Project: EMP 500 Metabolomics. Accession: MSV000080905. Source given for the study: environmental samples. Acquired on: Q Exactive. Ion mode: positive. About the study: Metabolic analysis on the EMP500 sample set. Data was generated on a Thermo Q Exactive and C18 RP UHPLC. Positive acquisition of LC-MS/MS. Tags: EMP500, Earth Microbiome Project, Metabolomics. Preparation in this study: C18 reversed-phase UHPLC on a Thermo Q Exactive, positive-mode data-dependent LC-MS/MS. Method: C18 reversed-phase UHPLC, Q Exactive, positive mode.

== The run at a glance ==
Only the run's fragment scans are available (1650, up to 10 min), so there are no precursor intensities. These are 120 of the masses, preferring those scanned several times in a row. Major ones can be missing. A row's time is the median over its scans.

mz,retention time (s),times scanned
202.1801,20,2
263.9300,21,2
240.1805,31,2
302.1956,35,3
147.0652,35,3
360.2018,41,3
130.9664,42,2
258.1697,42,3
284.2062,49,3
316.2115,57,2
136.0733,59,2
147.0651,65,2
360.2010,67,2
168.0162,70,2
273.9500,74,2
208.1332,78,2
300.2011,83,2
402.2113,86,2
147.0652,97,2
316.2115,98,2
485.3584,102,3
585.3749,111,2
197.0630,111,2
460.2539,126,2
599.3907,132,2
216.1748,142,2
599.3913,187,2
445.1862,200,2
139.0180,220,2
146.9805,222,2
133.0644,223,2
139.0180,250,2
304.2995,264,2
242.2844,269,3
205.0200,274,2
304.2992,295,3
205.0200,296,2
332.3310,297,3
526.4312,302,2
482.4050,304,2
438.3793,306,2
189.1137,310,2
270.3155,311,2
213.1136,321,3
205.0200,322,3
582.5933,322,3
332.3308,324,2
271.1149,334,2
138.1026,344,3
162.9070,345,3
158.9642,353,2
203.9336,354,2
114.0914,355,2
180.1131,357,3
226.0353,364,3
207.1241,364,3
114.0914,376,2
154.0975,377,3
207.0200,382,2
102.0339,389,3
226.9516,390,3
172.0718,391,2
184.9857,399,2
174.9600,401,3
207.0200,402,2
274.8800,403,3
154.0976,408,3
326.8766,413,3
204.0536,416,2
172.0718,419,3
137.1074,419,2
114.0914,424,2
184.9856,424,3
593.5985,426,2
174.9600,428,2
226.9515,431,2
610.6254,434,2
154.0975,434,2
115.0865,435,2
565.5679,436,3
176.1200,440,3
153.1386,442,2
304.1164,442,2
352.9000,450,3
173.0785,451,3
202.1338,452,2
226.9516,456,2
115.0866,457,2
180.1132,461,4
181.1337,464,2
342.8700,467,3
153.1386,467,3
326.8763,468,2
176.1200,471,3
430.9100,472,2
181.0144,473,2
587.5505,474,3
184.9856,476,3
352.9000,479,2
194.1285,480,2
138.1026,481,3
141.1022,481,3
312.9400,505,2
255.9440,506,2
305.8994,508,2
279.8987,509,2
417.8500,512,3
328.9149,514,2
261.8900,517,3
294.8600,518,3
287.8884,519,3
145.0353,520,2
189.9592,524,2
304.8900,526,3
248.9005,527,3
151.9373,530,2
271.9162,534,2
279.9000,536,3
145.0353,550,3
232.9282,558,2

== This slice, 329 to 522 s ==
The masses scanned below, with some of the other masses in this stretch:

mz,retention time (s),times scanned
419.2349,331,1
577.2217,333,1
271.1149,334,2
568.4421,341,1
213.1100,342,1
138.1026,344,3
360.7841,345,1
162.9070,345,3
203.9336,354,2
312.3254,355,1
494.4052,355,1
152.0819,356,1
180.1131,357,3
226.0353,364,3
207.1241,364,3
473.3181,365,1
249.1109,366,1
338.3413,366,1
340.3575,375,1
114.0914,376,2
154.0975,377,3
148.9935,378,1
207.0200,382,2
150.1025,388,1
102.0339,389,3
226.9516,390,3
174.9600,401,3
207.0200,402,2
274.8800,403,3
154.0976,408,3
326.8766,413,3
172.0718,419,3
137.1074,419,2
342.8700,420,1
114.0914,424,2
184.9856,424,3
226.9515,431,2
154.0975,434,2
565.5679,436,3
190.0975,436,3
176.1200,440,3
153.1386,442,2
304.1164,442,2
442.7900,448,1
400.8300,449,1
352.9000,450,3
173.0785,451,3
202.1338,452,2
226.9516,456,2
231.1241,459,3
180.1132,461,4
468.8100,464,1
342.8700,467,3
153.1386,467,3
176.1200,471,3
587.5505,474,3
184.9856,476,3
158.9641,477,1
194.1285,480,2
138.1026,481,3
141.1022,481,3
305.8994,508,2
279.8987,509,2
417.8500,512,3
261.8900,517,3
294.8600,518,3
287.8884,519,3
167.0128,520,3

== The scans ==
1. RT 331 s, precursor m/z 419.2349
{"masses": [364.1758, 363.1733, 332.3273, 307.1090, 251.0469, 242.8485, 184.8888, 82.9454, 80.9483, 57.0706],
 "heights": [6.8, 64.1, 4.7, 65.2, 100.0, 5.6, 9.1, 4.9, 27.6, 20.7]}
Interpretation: [M+H]+ of C24H35O4P; a weak lead is CC(C)(C)c1ccc(OP(=O)(O)Oc2ccccc2C(C)(C)C)c(C(C)(C)C)c1 or something close to it. (p = 0.50). Class: Organic phosphoric acids and derivatives.
Ranked candidates for C24H35O4P [M+H]+: CC(C)(C)c1ccc(OP(=O)(O)Oc2ccccc2C(C)(C)C)c(C(C)(C)C)c1 (0.22) | CC(C)(C)c1ccc(OP(=O)(O)Oc2ccc(C(C)(C)C)cc2C(C)(C)C)cc1 (in silico) (0.05) | none of these (0.73)
Peak formulas, by exact mass: m/z 57.0706 C4H9+ | m/z 251.0469 C12H12O4P+ (C12H24 lost) | m/z 307.1090 C16H20O4P+ (C8H16 lost) | m/z 363.1733 C20H28O4P+ (C4H8 lost)

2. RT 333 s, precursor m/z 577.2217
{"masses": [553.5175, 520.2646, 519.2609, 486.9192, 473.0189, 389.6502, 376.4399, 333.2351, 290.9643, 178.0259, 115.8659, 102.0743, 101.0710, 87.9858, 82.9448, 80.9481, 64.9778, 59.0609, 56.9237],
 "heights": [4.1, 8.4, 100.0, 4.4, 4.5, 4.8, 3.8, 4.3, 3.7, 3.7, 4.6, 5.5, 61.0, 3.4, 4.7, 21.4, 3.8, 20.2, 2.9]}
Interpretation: By mass alone: 101.0710 C4H9N2O+, 59.0609 C2H7N2+.

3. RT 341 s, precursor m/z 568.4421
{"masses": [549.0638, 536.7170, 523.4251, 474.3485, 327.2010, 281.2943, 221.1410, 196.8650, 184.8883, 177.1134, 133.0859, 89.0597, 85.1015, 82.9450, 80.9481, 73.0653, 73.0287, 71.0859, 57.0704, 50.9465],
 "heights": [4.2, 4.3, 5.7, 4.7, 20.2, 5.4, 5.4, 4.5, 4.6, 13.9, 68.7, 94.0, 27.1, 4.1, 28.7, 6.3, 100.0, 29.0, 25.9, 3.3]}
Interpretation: Likely formula C29H58O9 ([M+NH4]+, ion C29H62NO9+). (p = 0.98).
Peak formulas, by exact mass: m/z 57.0704 C4H9+ | m/z 71.0859 C5H11+ | m/z 73.0287 C3H5O2+ | m/z 73.0653 C4H9O+ | m/z 85.1015 C6H13+ | m/z 89.0597 C4H9O2+ | m/z 133.0859 C6H13O3+ | m/z 177.1134 C8H17O4+ | m/z 327.2010 C14H31O8+

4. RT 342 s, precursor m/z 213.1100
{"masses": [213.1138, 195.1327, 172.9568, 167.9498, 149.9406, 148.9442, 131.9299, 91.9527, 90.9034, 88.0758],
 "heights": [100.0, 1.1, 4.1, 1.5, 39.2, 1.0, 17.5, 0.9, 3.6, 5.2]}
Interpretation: Likely inorganic or metal-containing ion. (p = 0.80)

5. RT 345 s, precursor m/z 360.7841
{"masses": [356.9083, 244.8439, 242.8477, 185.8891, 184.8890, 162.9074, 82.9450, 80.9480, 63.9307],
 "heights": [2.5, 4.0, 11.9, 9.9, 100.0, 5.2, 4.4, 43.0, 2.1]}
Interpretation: Likely inorganic or metal-containing ion. (p = 0.80)

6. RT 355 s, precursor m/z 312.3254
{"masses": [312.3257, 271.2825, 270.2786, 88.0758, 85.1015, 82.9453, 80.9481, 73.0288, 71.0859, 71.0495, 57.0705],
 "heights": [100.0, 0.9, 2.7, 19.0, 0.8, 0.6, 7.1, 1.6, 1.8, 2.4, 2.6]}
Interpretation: Likely formula C20H41NO ([M+H]+, ion C20H42NO+). (p = 0.97).
Ranked candidates for C20H41NO [M+H]+: N-hexadecylbutanamide, CCCCCCCCCCCCCCCCNC(=O)CCC (0.35) | N-hexadecyl-2-methylpropanamide, CCCCCCCCCCCCCCCCNC(=O)C(C)C (0.04) | none of these (0.61)
Peak formulas, by exact mass: m/z 57.0705 C4H9+ | m/z 71.0495 C4H7O+ | m/z 71.0859 C5H11+ | m/z 85.1015 C6H13+ | m/z 88.0758 C4H10NO+ | m/z 270.2786 C17H36NO+ (C3H6 lost) | m/z 312.3257 precursor

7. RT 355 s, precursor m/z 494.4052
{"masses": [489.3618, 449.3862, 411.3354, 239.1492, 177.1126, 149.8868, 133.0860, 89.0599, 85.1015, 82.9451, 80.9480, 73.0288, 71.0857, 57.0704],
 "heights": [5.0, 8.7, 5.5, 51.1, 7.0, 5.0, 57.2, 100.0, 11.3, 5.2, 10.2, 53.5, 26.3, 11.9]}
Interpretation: Likely formula C26H52O7 ([M+NH4]+, ion C26H56NO7+). (p = 0.91). Class: Carboxylic acids and derivatives.
Ranked candidates for C26H52O7 [M+NH4]+: CCCCCCCCCCCCCCCOCCOCCOCCOCCOCCOC=O (in silico) (0.09) | CCCCCCCCCCCCCCCC(=O)OCCOCCOCCOCCOCCO (0.05) | none of these (0.86)
Peak formulas, by exact mass: m/z 57.0704 C4H9+ | m/z 71.0857 C5H11+ | m/z 73.0288 C3H5O2+ | m/z 85.1015 C6H13+ | m/z 239.1492 C10H23O6+ | m/z 449.3862 C25H53O6+ (CH3NO lost)

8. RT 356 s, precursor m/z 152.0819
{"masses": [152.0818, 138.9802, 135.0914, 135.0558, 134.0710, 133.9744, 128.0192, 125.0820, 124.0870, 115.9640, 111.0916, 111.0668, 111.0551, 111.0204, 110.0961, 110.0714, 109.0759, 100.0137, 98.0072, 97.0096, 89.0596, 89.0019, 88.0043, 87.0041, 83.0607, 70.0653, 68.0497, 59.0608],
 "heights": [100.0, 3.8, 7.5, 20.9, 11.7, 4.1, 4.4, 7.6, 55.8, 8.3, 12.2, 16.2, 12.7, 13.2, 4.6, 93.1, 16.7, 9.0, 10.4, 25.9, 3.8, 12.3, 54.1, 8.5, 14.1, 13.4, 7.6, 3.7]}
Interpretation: The ion is C7H10N3O+. (p = 0.99).
Peak formulas, by exact mass: m/z 59.0608 C2H7N2+ (C5H3NO lost) | m/z 68.0497 C4H6N+ (C3H4N2O lost) | m/z 70.0653 C4H8N+ (C3H2N2O lost) | m/z 83.0607 C4H7N2+ (C3H3NO lost) | m/z 109.0759 C6H9N2+ (HNCO lost) | m/z 110.0714 C5H8N3+ (C2H2O lost) | m/z 111.0551 C5H7N2O+ (C2H3N lost) | m/z 124.0870 C6H10N3+ (CO lost) | m/z 134.0710 C7H8N3+ (H2O lost) | m/z 135.0558 C7H7N2O+ (NH3 lost) | m/z 152.0818 precursor

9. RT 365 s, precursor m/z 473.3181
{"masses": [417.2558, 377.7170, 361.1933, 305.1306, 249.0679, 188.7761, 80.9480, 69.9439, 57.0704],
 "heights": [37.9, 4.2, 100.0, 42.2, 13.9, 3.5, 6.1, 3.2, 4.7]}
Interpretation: Likely formula C29H45O3P ([M+H]+, ion C29H46O3P+). (p = 0.91). Class: Benzene and substituted derivatives.
Ranked candidates for C29H45O3P [M+H]+: CC(C)(C)c1ccc(OP(C)(=O)Oc2ccc(C(C)(C)C)cc2C(C)(C)C)c(C(C)(C)C)c1 (0.25) | bis(2,4-ditert-butylphenyl) methyl phosphite, COP(Oc1ccc(C(C)(C)C)cc1C(C)(C)C)Oc1ccc(C(C)(C)C)cc1C(C)(C)C (0.14) | Cc1cc(C(C)(C)C)c(OP(O)Oc2ccc(C(C)(C)C)cc2C(C)(C)C)c(C(C)(C)C)c1 (0.11) | none of these (0.50)
Peak formulas, by exact mass: m/z 57.0704 C4H9+ | m/z 249.0679 C13H14O3P+ | m/z 305.1306 C17H22O3P+ (C12H24 lost) | m/z 361.1933 C21H30O3P+ (C8H16 lost) | m/z 417.2558 C25H38O3P+ (C4H8 lost)

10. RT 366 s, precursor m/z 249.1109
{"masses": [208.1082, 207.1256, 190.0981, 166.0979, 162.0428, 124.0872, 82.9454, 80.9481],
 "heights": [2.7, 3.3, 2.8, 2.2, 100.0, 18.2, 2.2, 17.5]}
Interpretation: No confident match or formula.

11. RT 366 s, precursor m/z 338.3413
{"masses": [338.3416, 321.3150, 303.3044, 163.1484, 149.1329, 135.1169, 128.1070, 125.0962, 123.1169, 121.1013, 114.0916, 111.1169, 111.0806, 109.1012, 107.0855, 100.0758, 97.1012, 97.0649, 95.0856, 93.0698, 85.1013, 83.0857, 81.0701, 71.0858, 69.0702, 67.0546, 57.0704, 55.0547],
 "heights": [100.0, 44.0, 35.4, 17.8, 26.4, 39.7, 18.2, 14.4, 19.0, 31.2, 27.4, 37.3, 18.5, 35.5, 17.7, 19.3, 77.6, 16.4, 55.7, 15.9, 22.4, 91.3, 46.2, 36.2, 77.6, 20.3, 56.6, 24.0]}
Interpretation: C22H43NO, seen as [M+H]+: FA 22:1 amide.
Peak formulas, by exact mass: m/z 55.0547 C4H7+ | m/z 57.0704 C4H9+ | m/z 67.0546 C5H7+ | m/z 69.0702 C5H9+ | m/z 71.0858 C5H11+ | m/z 81.0701 C6H9+ | m/z 83.0857 C6H11+ | m/z 85.1013 C6H13+ | m/z 93.0698 C7H9+ | m/z 95.0856 C7H11+ | m/z 97.0649 C6H9O+ | m/z 97.1012 C7H13+ | m/z 100.0758 C5H10NO+ | m/z 107.0855 C8H11+ | m/z 109.1012 C8H13+ | m/z 111.0806 C7H11O+ | m/z 111.1169 C8H15+ | m/z 114.0916 C6H12NO+ | m/z 121.1013 C9H13+ | m/z 123.1169 C9H15+ | m/z 125.0962 C8H13O+ | m/z 128.1070 C7H14NO+ | m/z 135.1169 C10H15+ | m/z 149.1329 C11H17+ | m/z 163.1484 C12H19+ | m/z 303.3044 C22H39+ (H2O + NH3 lost) | m/z 321.3150 C22H41O+ (NH3 lost) | m/z 338.3416 precursor

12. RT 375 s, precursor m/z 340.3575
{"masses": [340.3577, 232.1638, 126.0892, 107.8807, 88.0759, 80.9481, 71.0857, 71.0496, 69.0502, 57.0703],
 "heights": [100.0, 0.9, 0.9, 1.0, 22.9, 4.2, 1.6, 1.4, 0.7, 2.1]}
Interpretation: Likely formula C22H45NO ([M+H]+, ion C22H46NO+). (p = 0.97).
Ranked candidates for C22H45NO [M+H]+: N-octadecylbutanamide, CCCCCCCCCCCCCCCCCCNC(=O)CCC (0.47) | 2-methyl-N-octadecylpropanamide, CCCCCCCCCCCCCCCCCCNC(=O)C(C)C (0.04) | none of these (0.49)
Peak formulas, by exact mass: m/z 57.0703 C4H9+ | m/z 71.0496 C4H7O+ | m/z 71.0857 C5H11+ | m/z 88.0759 C4H10NO+ | m/z 340.3577 precursor

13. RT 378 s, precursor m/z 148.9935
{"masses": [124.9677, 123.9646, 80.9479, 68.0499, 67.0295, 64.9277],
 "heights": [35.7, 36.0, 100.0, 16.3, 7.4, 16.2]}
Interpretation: Likely inorganic or metal-containing ion. (p = 0.65)

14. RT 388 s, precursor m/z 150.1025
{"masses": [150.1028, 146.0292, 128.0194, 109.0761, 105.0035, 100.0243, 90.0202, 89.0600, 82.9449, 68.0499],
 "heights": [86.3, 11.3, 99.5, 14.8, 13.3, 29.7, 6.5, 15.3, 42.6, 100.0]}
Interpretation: The ion is C8H12N3+. A better scan would help confirm this.

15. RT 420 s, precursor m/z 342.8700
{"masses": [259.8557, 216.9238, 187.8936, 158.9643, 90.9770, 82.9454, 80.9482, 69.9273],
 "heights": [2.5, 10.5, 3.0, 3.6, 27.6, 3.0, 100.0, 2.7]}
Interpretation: Likely inorganic or metal-containing ion. (p = 0.80)

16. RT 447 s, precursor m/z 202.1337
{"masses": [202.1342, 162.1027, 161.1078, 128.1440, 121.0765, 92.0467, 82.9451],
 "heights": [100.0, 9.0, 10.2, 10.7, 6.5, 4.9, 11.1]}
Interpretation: Ion formula probably C12H16N3+. A better scan would help confirm this.

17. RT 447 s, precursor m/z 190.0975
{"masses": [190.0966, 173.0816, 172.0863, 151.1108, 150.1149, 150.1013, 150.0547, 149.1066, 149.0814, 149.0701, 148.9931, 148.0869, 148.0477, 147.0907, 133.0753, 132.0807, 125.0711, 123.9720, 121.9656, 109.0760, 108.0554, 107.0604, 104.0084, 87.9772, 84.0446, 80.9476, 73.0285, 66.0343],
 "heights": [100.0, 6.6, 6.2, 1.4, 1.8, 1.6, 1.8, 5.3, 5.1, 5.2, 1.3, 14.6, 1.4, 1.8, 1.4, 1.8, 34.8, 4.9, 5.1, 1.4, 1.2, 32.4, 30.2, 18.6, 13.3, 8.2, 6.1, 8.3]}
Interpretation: Ion formula probably C10H12N3O+. (p = 0.66).
Ranked candidates for C10H11N3O [M+H]+: Cc1cc(C)n2c(=O)cc(C)nc2n1 (in silico) (0.11) | none of these (0.89)
Peak formulas, by exact mass: m/z 66.0343 C4H4N+ (C6H8N2O lost) | m/z 84.0446 C4H6NO+ (C6H6N2 lost) | m/z 107.0604 C6H7N2+ (C4H5NO lost) | m/z 109.0760 C6H9N2+ (C4H3NO lost) | m/z 125.0711 C6H9N2O+ (C4H3N lost) | m/z 132.0807 C9H10N+ (CH2N2O lost) | m/z 133.0753 C8H9N2+ (C2H3NO lost) | m/z 148.0869 C8H10N3+ (C2H2O lost) | m/z 149.0701 C8H9N2O+ (C2H3N lost) | m/z 172.0863 C10H10N3+ (H2O lost) | m/z 190.0966 precursor

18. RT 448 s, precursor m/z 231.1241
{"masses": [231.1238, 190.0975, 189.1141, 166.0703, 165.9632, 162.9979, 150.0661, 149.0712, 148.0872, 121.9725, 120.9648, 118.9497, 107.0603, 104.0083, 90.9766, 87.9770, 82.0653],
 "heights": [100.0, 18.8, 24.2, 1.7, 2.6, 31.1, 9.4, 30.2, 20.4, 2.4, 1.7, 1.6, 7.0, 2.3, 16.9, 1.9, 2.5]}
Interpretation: The ion is C12H15N4O+. A better scan would help confirm this. (p = 0.97).
Peak formulas, by exact mass: m/z 82.0653 C5H8N+ (C7H7N3O lost) | m/z 107.0603 C6H7N2+ (C6H8N2O lost) | m/z 148.0872 C8H10N3+ (C4H5NO lost) | m/z 149.0712 C8H9N2O+ (C4H6N2 lost) | m/z 150.0661 C7H8N3O+ (C5H7N lost) | m/z 189.1141 C10H13N4+ (C2H2O lost) | m/z 190.0975 C10H12N3O+ (C2H3N lost) | m/z 231.1238 precursor

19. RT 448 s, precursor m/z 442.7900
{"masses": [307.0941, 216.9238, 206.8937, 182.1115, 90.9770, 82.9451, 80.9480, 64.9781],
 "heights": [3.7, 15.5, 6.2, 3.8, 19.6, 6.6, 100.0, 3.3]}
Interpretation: Likely inorganic or metal-containing ion. (p = 0.80)

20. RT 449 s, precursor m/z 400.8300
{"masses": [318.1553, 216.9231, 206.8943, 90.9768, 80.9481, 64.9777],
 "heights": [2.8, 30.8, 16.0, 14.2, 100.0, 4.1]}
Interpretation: Likely inorganic or metal-containing ion. (p = 0.80)

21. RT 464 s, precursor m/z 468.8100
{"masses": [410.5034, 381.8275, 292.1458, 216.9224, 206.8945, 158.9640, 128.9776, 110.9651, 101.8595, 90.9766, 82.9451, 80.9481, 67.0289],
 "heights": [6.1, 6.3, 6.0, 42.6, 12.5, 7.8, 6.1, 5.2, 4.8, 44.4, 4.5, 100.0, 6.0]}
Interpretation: Likely inorganic or metal-containing ion. (p = 0.80)

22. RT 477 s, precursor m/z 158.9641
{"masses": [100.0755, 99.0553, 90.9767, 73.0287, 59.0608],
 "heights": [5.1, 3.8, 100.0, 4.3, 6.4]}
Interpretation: Likely salt cluster ion. (p = 0.80)

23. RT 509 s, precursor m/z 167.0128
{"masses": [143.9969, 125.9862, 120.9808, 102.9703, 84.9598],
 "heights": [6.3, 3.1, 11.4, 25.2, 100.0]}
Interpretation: Probably not a sample metabolite as such: calcium adduct ion, CaC5H7N2O2+. (p = 0.89)

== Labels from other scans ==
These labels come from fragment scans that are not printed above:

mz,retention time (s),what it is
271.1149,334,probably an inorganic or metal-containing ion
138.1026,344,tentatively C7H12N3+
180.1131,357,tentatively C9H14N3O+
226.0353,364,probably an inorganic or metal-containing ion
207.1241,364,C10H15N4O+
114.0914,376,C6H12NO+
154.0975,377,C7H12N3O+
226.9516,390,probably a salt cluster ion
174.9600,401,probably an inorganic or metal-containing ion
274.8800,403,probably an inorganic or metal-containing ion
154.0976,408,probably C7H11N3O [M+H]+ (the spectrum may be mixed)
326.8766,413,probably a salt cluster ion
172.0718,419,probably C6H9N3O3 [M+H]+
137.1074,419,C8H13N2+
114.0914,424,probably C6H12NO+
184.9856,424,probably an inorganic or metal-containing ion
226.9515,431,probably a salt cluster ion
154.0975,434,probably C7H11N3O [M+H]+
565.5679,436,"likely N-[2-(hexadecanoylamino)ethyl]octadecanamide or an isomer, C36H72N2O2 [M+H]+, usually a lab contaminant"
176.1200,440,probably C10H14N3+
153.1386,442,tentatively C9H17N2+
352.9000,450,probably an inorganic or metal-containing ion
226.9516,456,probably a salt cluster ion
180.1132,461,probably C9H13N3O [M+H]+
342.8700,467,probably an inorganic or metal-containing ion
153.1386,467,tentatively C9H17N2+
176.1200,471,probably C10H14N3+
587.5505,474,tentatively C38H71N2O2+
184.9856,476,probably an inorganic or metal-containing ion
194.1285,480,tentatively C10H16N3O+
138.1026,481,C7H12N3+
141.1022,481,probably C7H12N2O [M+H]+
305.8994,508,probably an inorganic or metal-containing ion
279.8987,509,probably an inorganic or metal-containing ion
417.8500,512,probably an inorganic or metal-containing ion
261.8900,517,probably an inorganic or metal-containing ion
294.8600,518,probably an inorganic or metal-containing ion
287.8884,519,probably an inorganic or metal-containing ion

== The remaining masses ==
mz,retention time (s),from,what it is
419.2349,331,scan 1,"tentatively CC(C)(C)c1ccc(OP(=O)(O)Oc2ccccc2C(C)(C)C)c(C(C)(C)C)c1 or an isomer, C24H35O4P [M+H]+, usually a lab contaminant"
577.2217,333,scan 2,unlabelled
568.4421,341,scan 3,"probably C29H58O9 [M+NH4]+, in a PEG-type series, so probably a contaminant"
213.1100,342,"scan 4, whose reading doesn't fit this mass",unlabelled
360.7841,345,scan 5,probably an inorganic or metal-containing ion
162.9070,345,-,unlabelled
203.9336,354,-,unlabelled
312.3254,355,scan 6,probably C20H41NO [M+H]+
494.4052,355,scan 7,probably C26H52O7 [M+NH4]+
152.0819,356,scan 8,C7H10N3O+
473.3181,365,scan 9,probably C29H45O3P [M+H]+
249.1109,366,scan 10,unlabelled
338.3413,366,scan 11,"putatively FA 22:1 amide, C22H43NO [M+H]+, usually a lab contaminant"
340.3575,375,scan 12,probably C22H45NO [M+H]+
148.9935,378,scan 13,probably an inorganic or metal-containing ion
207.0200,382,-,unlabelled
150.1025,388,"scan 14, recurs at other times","probably C8H12N3+ (perhaps background, or a peak's tail)"
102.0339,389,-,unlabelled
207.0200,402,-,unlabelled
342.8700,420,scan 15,probably an inorganic or metal-containing ion
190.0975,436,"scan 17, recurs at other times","tentatively C10H12N3O+ (perhaps background, or a peak's tail)"
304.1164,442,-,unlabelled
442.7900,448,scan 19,probably an inorganic or metal-containing ion
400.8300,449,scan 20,probably an inorganic or metal-containing ion
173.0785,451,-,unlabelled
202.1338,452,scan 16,tentatively C12H16N3+
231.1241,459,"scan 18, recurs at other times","probably C12H15N4O+ (perhaps background, or a peak's tail)"
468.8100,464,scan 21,probably an inorganic or metal-containing ion
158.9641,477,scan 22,probably a salt cluster ion
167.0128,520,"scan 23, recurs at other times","probably a calcium adduct ion (perhaps background, or a peak's tail)"